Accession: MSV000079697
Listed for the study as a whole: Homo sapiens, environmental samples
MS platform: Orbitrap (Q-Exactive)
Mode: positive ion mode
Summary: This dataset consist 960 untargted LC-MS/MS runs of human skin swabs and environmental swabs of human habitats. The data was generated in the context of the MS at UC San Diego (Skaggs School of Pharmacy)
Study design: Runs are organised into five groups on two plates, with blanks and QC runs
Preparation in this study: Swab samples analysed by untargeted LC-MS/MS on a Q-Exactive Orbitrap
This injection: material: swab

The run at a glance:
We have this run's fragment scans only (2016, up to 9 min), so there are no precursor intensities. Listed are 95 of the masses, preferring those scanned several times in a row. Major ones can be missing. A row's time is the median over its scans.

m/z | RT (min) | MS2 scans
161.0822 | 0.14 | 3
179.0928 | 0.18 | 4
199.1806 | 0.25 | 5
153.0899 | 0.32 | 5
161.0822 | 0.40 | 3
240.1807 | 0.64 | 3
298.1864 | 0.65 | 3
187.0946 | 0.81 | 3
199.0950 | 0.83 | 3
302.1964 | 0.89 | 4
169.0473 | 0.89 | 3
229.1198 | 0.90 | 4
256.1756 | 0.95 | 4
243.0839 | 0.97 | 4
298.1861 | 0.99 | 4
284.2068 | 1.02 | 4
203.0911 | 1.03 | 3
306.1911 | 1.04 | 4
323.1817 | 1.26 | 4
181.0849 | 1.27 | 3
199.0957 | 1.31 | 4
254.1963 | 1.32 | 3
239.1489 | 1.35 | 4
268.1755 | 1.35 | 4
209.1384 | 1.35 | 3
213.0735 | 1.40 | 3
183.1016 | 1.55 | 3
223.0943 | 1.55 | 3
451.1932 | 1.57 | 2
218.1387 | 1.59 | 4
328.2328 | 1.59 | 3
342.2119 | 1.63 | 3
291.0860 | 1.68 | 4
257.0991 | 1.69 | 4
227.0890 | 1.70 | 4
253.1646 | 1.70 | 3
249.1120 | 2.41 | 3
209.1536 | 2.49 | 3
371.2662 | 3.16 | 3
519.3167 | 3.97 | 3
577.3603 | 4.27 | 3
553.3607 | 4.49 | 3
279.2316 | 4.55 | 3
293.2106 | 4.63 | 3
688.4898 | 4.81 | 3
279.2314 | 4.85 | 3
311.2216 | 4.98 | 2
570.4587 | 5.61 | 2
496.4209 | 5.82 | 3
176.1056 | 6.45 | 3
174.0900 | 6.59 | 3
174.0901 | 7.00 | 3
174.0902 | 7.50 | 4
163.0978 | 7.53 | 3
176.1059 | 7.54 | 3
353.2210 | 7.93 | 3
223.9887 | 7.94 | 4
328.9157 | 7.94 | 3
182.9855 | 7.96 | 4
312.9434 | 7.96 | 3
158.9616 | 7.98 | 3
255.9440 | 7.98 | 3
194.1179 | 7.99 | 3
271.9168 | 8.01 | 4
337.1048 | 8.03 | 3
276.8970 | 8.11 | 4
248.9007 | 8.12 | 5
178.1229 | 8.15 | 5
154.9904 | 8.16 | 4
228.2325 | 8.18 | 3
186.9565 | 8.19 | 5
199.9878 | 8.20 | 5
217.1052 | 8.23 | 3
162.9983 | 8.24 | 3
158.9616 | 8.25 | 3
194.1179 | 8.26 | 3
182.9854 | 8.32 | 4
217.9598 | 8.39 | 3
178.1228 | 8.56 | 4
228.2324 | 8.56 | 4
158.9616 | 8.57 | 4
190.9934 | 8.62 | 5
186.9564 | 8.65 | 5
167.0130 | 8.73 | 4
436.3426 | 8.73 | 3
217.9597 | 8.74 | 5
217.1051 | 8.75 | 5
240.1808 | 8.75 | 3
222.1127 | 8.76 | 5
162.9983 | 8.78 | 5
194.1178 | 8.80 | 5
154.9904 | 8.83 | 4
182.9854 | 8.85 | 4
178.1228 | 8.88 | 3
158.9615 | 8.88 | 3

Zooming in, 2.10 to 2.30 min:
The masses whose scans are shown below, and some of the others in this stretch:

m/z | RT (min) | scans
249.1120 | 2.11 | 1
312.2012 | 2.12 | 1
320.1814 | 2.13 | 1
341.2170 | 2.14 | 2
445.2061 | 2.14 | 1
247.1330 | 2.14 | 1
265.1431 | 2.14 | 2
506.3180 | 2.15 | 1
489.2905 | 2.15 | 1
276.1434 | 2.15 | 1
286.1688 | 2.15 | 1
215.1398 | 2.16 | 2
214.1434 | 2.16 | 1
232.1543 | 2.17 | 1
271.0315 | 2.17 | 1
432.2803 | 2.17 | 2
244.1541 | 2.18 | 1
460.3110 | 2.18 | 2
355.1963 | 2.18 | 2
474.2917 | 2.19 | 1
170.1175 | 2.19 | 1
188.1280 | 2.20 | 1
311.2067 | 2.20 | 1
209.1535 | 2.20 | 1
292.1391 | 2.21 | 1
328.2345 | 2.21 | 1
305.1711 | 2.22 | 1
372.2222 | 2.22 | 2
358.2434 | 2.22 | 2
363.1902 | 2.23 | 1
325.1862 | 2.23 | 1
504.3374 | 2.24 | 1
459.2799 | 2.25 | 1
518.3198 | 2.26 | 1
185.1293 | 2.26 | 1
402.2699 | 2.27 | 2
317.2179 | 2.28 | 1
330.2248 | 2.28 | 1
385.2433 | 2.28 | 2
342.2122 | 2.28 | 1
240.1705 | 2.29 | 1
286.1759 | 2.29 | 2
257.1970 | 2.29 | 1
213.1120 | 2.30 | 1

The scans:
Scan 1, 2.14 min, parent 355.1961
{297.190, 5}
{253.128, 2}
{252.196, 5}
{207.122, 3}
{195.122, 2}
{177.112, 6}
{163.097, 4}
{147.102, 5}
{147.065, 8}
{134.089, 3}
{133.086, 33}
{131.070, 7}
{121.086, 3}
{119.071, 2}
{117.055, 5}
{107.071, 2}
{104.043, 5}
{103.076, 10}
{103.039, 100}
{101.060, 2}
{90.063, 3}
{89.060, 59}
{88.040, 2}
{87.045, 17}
C15H31O9+; most likely C15H30O9 as [M+H]+. No structure assigned. (p = 0.98).
Peak formulas, by exact mass:
  87.045 = C4H7O2+
  89.060 = C4H9O2+
  103.039 = C4H7O3+
  103.076 = C5H11O2+
  117.055 = C5H9O3+
  147.065 = C6H11O4+
  147.102 = C7H15O3+
  297.190 = C13H29O7+ (C2H2O2 lost)

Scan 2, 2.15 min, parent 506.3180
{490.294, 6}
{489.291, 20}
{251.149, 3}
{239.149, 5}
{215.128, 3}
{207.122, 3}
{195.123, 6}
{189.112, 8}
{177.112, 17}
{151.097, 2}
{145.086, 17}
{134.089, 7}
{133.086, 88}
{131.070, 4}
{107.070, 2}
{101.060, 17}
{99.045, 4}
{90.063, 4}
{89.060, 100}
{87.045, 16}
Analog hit: undecaethylene glycol | OCCOCCOCCOCCOCCOCCOCCOCCOCCOCCOCCO | [M+NH4]+ | delta -14.0157 | -CH2. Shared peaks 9, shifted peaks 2. Ion C21H48NO12+, neutral C21H44O12. The formula is firmer than the structure.
Peak formulas, by exact mass:
  87.045 = C4H7O2+
  89.060 = C4H9O2+
  489.291 = C21H45O12+ (NH3 lost)

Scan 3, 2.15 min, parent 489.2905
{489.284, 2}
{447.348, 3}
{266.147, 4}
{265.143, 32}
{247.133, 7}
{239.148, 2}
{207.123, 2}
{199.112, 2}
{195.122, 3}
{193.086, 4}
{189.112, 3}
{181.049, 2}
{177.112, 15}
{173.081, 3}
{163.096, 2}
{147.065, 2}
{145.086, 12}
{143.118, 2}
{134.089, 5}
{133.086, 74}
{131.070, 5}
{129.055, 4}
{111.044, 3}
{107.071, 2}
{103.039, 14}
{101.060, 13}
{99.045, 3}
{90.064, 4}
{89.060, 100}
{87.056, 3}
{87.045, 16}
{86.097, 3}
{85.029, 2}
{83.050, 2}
Comes out with scan 2, and the two masses fit one molecule, C21H44O12, as [M+NH4]+ there and [M+H]+ here. So this ion is probably C21H45O12+.
Peak formulas, by exact mass:
  87.045 = C4H7O2+
  89.060 = C4H9O2+
  107.071 = C4H11O3+
  163.096 = C7H15O4+
  207.123 = C9H19O5+

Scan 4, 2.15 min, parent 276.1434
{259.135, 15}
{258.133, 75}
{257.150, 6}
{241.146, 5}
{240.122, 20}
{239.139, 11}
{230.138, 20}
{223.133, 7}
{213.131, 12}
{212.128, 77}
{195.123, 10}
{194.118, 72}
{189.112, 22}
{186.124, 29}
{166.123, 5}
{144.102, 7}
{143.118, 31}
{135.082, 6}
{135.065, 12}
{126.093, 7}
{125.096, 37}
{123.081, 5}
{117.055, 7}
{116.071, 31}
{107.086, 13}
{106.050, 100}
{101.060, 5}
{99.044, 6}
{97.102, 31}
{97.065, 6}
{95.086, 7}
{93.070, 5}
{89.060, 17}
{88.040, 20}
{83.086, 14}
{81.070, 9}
C12H22NO6+; most likely C12H21NO6 as [M+H]+. No structure assigned. (p = 0.99).
Possible structures for C12H21NO6 [M+H]+ (probability):
  O=C(O)CCCCCCCC(=O)NC(CO)C(=O)O (in silico), p=0.16
  none of these, p=0.84
Peak formulas, by exact mass:
  81.070 = C6H9+
  83.086 = C6H11+
  88.040 = C3H6NO2+
  89.060 = C4H9O2+
  93.070 = C7H9+
  95.086 = C7H11+
  97.065 = C6H9O+
  97.102 = C7H13+
  99.044 = C5H7O2+
  101.060 = C5H9O2+
  106.050 = C3H8NO3+
  107.086 = C8H11+
  116.071 = C5H10NO2+
  117.055 = C5H9O3+
  123.081 = C8H11O+
  125.096 = C8H13O+
  126.093 = C7H12NO+
  135.065 = C5H11O4+
  144.102 = C7H14NO2+
  166.123 = C10H16NO+
  189.112 = C9H17O4+ (C3H5NO2 lost)
  194.118 = C11H16NO2+
  212.128 = C11H18NO3+ (CH2O2 + H2O lost)
  230.138 = C11H20NO4+ (CH2O2 lost)
  258.133 = C12H20NO5+ (H2O lost)

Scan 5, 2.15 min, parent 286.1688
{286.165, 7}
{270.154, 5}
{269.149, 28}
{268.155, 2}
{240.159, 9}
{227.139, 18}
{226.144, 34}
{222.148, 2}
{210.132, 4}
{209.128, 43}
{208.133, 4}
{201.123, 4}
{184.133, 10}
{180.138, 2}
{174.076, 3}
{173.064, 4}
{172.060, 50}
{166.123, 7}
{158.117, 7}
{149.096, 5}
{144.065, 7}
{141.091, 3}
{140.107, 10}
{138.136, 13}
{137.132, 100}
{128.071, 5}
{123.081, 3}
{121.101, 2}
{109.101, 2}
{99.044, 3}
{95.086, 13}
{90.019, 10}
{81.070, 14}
Low-mass fragments fit 137.132 C10H17+, 95.086 C7H11+, 81.070 C6H9+.

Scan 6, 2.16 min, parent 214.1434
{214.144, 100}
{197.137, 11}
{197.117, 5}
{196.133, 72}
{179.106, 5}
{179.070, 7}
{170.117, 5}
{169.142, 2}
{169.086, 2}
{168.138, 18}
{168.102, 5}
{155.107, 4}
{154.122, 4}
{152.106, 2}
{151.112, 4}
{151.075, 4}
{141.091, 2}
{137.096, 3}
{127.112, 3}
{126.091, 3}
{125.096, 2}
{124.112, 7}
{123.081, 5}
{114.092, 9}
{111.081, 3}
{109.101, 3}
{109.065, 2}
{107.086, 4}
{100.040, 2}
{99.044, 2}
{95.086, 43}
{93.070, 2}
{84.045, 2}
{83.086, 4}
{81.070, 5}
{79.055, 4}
The ion is C11H20NO3+. (p = 0.99).
Peak formulas, by exact mass:
  79.055 = C6H7+
  81.070 = C6H9+
  83.086 = C6H11+
  95.086 = C7H11+
  107.086 = C8H11+
  114.092 = C6H12NO+
  123.081 = C8H11O+ (C3H9NO2 lost)
  124.112 = C8H14N+ (C3H6O3 lost)
  126.091 = C7H12NO+ (C4H8O2 lost)
  151.075 = C9H11O2+
  151.112 = C10H15O+ (CH5NO2 lost)
  154.122 = C9H16NO+ (C2H4O2 lost)
  155.107 = C9H15O2+ (C2H5NO lost)
  168.102 = C9H14NO2+ (C2H6O lost)
  168.138 = C10H18NO+ (CH2O2 lost)
  170.117 = C9H16NO2+ (C2H4O lost)
  179.106 = C11H15O2+ (H2O + NH3 lost)
  196.133 = C11H18NO2+ (H2O lost)
  197.117 = C11H17O3+ (NH3 lost)
  214.144 = precursor

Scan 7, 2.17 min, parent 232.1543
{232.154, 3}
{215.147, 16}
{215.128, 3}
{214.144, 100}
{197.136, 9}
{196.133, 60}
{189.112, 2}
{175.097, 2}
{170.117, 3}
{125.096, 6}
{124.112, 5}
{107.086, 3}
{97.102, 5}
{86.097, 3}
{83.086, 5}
The ion is C11H22NO4+. (p = 1.00).
Peak formulas, by exact mass:
  83.086 = C6H11+
  97.102 = C7H13+
  124.112 = C8H14N+
  125.096 = C8H13O+
  196.133 = C11H18NO2+ (2 H2O lost)
  214.144 = C11H20NO3+ (H2O lost)
  232.154 = precursor

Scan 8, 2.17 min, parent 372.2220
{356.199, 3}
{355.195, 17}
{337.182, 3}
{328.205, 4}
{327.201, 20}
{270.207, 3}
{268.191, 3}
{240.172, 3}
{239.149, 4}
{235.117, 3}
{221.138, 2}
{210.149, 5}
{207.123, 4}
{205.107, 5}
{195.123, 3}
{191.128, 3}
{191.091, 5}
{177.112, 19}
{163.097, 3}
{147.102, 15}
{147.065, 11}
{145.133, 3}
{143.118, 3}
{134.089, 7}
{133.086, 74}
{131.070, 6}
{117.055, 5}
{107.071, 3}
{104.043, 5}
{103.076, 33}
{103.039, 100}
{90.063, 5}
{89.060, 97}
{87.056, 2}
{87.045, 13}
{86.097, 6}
Comes out with scan 1, and the two masses fit one molecule, C15H30O9, as [M+H]+ there and [M+NH4]+ here. That would make the ion C15H34NO9+.
Possible structures for C15H30O9 [M+NH4]+ (probability):
  O=C(O)CCOCCOCCOCCOCCOCCOCCO, p=0.43
  COC(=O)COCCOCCOCCOCCOCCOCCO, p=0.09
  none of these, p=0.48
Peak formulas, by exact mass:
  87.045 = C4H7O2+
  89.060 = C4H9O2+
  103.039 = C4H7O3+
  103.076 = C5H11O2+
  117.055 = C5H9O3+
  147.065 = C6H11O4+
  147.102 = C7H15O3+
  191.091 = C8H15O5+
  210.149 = C12H20NO2+
  327.201 = C14H31O8+ (CH3NO lost)

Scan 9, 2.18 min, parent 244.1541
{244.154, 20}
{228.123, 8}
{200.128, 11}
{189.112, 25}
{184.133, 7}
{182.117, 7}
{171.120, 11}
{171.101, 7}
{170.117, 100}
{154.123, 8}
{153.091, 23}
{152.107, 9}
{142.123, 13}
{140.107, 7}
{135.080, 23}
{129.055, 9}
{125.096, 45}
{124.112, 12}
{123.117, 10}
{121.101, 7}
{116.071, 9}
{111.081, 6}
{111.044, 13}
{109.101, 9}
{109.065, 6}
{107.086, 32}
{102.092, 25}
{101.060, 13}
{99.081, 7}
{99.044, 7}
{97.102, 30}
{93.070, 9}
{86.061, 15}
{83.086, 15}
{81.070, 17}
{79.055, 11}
The ion is C12H22NO4+. (p = 0.98).
Peak formulas, by exact mass:
  79.055 = C6H7+
  81.070 = C6H9+
  83.086 = C6H11+
  86.061 = C4H8NO+
  93.070 = C7H9+
  97.102 = C7H13+
  99.044 = C5H7O2+
  99.081 = C6H11O+
  101.060 = C5H9O2+
  102.092 = C5H12NO+
  107.086 = C8H11+
  109.065 = C7H9O+
  109.101 = C8H13+
  111.044 = C6H7O2+
  111.081 = C7H11O+
  116.071 = C5H10NO2+
  121.101 = C9H13+
  123.117 = C9H15+
  124.112 = C8H14N+
  125.096 = C8H13O+
  129.055 = C6H9O3+
  135.080 = C9H11O+
  140.107 = C8H14NO+
  142.123 = C8H16NO+
  152.107 = C9H14NO+ (C3H8O3 lost)
  153.091 = C9H13O2+ (C3H9NO2 lost)
  154.123 = C9H16NO+ (C3H6O3 lost)
  170.117 = C9H16NO2+ (C3H6O2 lost)
  171.101 = C9H15O3+ (C3H7NO lost)
  182.117 = C10H16NO2+ (C2H6O2 lost)
  184.133 = C10H18NO2+ (C2H4O2 lost)
  189.112 = C9H17O4+ (C3H5N lost)
  200.128 = C10H18NO3+ (C2H4O lost)
  228.123 = C11H18NO4+ (CH4 lost)
  244.154 = precursor

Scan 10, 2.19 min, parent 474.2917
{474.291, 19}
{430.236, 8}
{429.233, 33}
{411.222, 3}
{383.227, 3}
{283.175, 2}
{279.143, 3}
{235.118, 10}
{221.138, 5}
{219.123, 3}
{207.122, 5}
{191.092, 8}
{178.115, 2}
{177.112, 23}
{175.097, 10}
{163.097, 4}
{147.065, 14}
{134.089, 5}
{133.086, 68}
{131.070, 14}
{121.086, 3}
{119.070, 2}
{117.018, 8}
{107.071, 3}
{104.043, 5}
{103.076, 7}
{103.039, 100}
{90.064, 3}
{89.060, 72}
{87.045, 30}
C20H44NO11+; most likely C20H40O11 as [M+NH4]+. No structure assigned. (p = 0.98).
Possible structures for C20H40O11 [M+NH4]+ (probability):
  CCOC(=O)COCCOCCOCCOCCOCCOCCOCCOCCO (in silico), p=0.19
  none of these, p=0.81
Peak formulas, by exact mass:
  87.045 = C4H7O2+
  89.060 = C4H9O2+
  103.039 = C4H7O3+
  103.076 = C5H11O2+
  117.018 = C4H5O4+
  147.065 = C6H11O4+
  175.097 = C8H15O4+
  191.092 = C8H15O5+
  207.122 = C9H19O5+
  235.118 = C10H19O6+
  429.233 = C18H37O11+ (C2H7N lost)
  474.291 = precursor

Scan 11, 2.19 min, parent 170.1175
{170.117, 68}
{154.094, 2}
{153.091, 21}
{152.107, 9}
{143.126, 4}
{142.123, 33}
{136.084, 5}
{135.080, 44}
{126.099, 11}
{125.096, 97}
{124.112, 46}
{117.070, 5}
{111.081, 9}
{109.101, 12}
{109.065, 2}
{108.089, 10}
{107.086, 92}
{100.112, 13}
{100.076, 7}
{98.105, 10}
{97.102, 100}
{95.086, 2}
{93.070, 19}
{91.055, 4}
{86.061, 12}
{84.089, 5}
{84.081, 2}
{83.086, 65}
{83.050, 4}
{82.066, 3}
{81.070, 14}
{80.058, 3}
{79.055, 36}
The ion is C9H16NO2+. (p = 1.00).
Peak formulas, by exact mass:
  79.055 = C6H7+ (C3H9NO2 lost)
  81.070 = C6H9+ (C3H7NO2 lost)
  83.086 = C6H11+ (C3H5NO2 lost)
  86.061 = C4H8NO+ (C5H8O lost)
  93.070 = C7H9+ (C2H7NO2 lost)
  97.102 = C7H13+ (C2H3NO2 lost)
  100.076 = C5H10NO+ (C4H6O lost)
  100.112 = C6H14N+ (C3H2O2 lost)
  107.086 = C8H11+ (CH5NO2 lost)
  109.101 = C8H13+ (CH3NO2 lost)
  111.081 = C7H11O+ (C2H5NO lost)
  117.070 = C9H9+ (2 H2O + NH3 lost)
  124.112 = C8H14N+ (CH2O2 lost)
  125.096 = C8H13O+ (CH3NO lost)
  135.080 = C9H11O+ (H2O + NH3 lost)
  142.123 = C8H16NO+ (CO lost)
  152.107 = C9H14NO+ (H2O lost)
  153.091 = C9H13O2+ (NH3 lost)
  170.117 = precursor

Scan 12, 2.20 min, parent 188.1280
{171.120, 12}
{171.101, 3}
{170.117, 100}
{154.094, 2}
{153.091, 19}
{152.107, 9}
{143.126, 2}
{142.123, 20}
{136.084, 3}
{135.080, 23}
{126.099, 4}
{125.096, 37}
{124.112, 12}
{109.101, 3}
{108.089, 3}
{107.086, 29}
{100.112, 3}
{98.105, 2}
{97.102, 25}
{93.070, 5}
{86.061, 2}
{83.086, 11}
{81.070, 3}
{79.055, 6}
The ion is C9H18NO3+. (p = 1.00). Likely class: Fatty Acyls.
Peak formulas, by exact mass:
  79.055 = C6H7+
  83.086 = C6H11+
  93.070 = C7H9+
  97.102 = C7H13+ (C2H5NO3 lost)
  107.086 = C8H11+
  124.112 = C8H14N+ (CH2O2 + H2O lost)
  125.096 = C8H13O+ (CH5NO2 lost)
  135.080 = C9H11O+ (2 H2O + NH3 lost)
  142.123 = C8H16NO+ (CH2O2 lost)
  152.107 = C9H14NO+ (2 H2O lost)
  153.091 = C9H13O2+ (H2O + NH3 lost)
  170.117 = C9H16NO2+ (H2O lost)

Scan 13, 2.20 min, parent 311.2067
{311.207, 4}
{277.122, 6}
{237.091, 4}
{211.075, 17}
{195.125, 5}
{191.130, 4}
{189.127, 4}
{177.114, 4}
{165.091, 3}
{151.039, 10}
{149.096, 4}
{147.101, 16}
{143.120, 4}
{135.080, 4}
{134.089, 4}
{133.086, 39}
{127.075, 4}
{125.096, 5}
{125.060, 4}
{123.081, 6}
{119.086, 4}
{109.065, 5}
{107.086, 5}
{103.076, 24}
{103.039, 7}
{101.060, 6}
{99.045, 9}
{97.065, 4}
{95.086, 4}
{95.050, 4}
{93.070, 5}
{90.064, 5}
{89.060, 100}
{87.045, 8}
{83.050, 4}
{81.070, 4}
Best ion formula, uncertain: C14H31O7+. (p = 0.66).
Peak formulas, by exact mass:
  81.070 = C6H9+
  87.045 = C4H7O2+
  89.060 = C4H9O2+
  93.070 = C7H9+
  95.050 = C6H7O+
  95.086 = C7H11+
  99.045 = C5H7O2+
  101.060 = C5H9O2+
  103.039 = C4H7O3+
  103.076 = C5H11O2+
  107.086 = C8H11+
  109.065 = C7H9O+
  123.081 = C8H11O+
  125.060 = C7H9O2+
  125.096 = C8H13O+
  135.080 = C9H11O+
  147.101 = C7H15O3+
  149.096 = C10H13O+
  311.207 = precursor

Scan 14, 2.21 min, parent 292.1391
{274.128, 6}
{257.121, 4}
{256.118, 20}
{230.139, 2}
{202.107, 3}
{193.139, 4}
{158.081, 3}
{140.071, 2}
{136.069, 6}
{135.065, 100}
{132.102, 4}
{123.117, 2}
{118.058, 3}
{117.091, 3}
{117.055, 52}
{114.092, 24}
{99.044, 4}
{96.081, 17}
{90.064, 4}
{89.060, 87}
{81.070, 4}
The ion is C12H22NO7+. (p = 0.96).
Peak formulas, by exact mass:
  81.070 = C6H9+
  89.060 = C4H9O2+
  96.081 = C6H10N+
  114.092 = C6H12NO+
  117.055 = C5H9O3+
  135.065 = C5H11O4+
  256.118 = C12H18NO5+ (2 H2O lost)

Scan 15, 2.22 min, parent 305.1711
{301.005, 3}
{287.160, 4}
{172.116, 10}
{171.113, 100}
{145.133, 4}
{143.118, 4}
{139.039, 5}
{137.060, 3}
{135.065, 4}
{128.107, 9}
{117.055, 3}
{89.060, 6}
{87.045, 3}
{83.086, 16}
Best ion formula, uncertain: C13H25N2O6+. (p = 0.65).
Peak formulas, by exact mass:
  83.086 = C6H11+
  89.060 = C4H9O2+
  128.107 = C7H14NO+
  139.039 = C7H7O3+
  143.118 = C7H15N2O+
  171.113 = C8H15N2O2+

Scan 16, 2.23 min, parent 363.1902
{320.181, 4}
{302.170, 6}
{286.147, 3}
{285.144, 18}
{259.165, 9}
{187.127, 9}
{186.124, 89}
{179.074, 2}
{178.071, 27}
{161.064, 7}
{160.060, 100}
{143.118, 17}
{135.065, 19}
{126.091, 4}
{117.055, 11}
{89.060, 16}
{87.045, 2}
Losses from the precursor: C6H6 to 285.144. Low-mass fragments fit 117.055 C5H9O3+, 89.060 C4H9O2+.

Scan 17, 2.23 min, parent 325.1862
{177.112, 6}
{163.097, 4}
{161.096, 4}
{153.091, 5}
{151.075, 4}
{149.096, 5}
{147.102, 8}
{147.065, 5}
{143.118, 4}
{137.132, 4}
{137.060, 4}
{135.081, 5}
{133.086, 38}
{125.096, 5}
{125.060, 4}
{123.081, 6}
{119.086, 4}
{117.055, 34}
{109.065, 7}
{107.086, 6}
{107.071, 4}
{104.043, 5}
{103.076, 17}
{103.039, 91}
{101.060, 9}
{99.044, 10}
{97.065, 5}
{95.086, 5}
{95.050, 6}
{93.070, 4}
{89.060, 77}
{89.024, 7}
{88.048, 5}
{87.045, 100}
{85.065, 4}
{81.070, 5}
Best ion formula, uncertain: C14H29O8+. Another ion of the same compound would help confirm this. (p = 0.61).
Peak formulas, by exact mass:
  81.070 = C6H9+
  85.065 = C5H9O+
  87.045 = C4H7O2+
  89.024 = C3H5O3+
  89.060 = C4H9O2+
  95.050 = C6H7O+
  95.086 = C7H11+
  97.065 = C6H9O+
  99.044 = C5H7O2+
  101.060 = C5H9O2+
  103.039 = C4H7O3+
  103.076 = C5H11O2+
  107.086 = C8H11+
  109.065 = C7H9O+
  117.055 = C5H9O3+
  123.081 = C8H11O+
  125.060 = C7H9O2+
  125.096 = C8H13O+
  135.081 = C9H11O+
  147.065 = C6H11O4+
  147.102 = C7H15O3+
  149.096 = C10H13O+
  153.091 = C9H13O2+
  163.097 = C7H15O4+

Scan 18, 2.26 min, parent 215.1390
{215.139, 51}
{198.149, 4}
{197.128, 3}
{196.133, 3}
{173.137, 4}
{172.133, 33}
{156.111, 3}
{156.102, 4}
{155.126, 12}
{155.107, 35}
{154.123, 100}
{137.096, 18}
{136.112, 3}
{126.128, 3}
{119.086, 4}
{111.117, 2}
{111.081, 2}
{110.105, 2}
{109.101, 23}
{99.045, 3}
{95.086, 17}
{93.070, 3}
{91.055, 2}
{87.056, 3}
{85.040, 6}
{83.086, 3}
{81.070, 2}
C10H19N2O3+; most likely C10H18N2O3 as [M+H]+. No structure assigned. (p = 0.95).
Possible structures for C10H18N2O3 [M+H]+ (probability):
  Dethiobiotin, CC1NC(=O)NC1CCCCCC(=O)O, p=0.39
  2-[1-[(carbamoylamino)methyl]cyclohexyl]acetic acid, NC(=O)NCC1(CC(=O)O)CCCCC1, p=0.04
  none of these, p=0.57
Peak formulas, by exact mass:
  85.040 = C3H5N2O+
  95.086 = C7H11+
  109.101 = C8H13+
  119.086 = C9H11+
  137.096 = C9H13O+ (CH6N2O2 lost)
  154.123 = C9H16NO+ (CH3NO2 lost)
  155.107 = C9H15O2+ (CH4N2O lost)
  172.133 = C9H18NO2+ (HNCO lost)
  215.139 = precursor

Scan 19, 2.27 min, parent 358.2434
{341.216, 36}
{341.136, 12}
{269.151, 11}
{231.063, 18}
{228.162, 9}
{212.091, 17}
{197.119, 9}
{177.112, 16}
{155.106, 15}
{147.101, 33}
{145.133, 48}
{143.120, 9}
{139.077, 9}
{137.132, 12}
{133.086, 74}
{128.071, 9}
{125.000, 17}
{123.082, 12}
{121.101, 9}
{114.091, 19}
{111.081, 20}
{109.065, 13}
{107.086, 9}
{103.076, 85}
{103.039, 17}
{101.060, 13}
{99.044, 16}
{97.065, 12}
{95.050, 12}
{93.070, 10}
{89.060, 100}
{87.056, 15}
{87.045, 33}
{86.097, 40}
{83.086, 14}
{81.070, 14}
The ion is C15H36NO8+. (p = 0.99).
Peak formulas, by exact mass:
  81.070 = C6H9+
  83.086 = C6H11+
  87.045 = C4H7O2+
  89.060 = C4H9O2+
  93.070 = C7H9+
  95.050 = C6H7O+
  97.065 = C6H9O+
  99.044 = C5H7O2+
  101.060 = C5H9O2+
  103.039 = C4H7O3+
  103.076 = C5H11O2+
  107.086 = C8H11+
  109.065 = C7H9O+
  111.081 = C7H11O+
  121.101 = C9H13+
  137.132 = C10H17+
  147.101 = C7H15O3+
  155.106 = C9H15O2+

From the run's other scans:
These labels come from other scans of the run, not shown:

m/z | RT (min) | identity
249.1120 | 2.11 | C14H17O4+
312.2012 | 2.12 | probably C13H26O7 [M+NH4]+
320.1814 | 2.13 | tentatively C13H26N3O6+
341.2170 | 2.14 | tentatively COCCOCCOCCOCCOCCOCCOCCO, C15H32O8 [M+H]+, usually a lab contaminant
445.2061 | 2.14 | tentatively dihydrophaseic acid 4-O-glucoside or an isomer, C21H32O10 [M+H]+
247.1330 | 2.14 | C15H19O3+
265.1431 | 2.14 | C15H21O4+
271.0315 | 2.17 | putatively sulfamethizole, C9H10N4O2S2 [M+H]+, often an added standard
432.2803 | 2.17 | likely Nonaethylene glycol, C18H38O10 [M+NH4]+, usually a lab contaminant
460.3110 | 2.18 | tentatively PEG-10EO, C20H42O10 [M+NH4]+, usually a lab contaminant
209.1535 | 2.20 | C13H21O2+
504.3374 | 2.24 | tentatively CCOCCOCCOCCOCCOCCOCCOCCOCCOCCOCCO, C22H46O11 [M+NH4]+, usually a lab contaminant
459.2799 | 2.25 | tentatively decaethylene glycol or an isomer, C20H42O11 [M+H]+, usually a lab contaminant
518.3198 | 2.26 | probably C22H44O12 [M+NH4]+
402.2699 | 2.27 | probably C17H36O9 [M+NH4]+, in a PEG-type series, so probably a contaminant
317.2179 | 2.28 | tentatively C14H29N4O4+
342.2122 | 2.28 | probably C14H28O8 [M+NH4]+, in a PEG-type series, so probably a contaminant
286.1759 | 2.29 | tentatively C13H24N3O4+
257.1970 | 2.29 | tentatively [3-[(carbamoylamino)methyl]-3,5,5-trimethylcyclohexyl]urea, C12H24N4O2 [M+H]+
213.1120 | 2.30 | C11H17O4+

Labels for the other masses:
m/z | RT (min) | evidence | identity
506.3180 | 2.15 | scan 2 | probably C21H44O12 [M+NH4]+
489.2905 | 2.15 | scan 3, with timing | probably [M+H]+ of the molecule that gives 506.3180 (C21H44O12)
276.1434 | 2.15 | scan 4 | probably C12H21NO6 [M+H]+
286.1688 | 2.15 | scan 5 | unknown
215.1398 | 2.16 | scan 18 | probably C10H18N2O3 [M+H]+
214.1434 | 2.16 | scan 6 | C11H20NO3+
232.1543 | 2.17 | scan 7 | C11H22NO4+
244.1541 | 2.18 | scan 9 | C12H22NO4+
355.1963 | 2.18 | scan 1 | probably C15H30O9 [M+H]+
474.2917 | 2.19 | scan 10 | probably C20H40O11 [M+NH4]+, in a PEG-type series, so probably a contaminant
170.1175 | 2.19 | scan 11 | C9H16NO2+
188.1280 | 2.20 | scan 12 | C9H18NO3+
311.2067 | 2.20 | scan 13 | tentatively C14H31O7+
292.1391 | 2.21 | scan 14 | C12H22NO7+
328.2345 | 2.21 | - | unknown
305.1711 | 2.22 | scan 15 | tentatively C13H25N2O6+
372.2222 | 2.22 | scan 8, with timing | probably [M+NH4]+ of the molecule that gives 355.1963 (C15H30O9)
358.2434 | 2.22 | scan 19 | C15H36NO8+, in a PEG-type series, so probably a contaminant
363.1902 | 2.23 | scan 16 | unknown
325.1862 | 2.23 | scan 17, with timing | probably [M+H]+ of the molecule that gives 342.2122 (C14H28O8), in a PEG-type series, so probably a contaminant
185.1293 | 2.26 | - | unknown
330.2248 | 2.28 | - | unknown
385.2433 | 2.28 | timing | probably [M+H]+ of the molecule that gives 402.2699 (C17H36O9), in a PEG-type series, so probably a contaminant
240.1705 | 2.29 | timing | probably [M+H-NH3]+ of the molecule that gives 257.1970 (C12H24N4O2)

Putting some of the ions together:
- At 2.15 min, 2 masses probably come from one molecule, C21H44O12: 506.3180 [M+NH4]+ and 489.2905 [M+H]+.
- At 2.18 min, 2 masses probably come from one molecule, C15H30O9: 355.1963 [M+H]+ and 372.2222 [M+NH4]+.
- At 2.27 min, 2 masses probably come from one molecule, C17H36O9, in a PEG-type series, so probably a contaminant: 402.2699 [M+NH4]+ and 385.2433 [M+H]+.
- At 2.28 min, 2 masses probably come from one molecule, C14H28O8, in a PEG-type series, so probably a contaminant: 342.2122 [M+NH4]+ and 325.1862 [M+H]+.
- At 2.29 min, 2 masses probably come from one molecule, tentatively [3-[(carbamoylamino)methyl]-3,5,5-trimethylcyclohexyl]urea (C12H24N4O2): 257.1970 [M+H]+ and 240.1705 [M+H-NH3]+.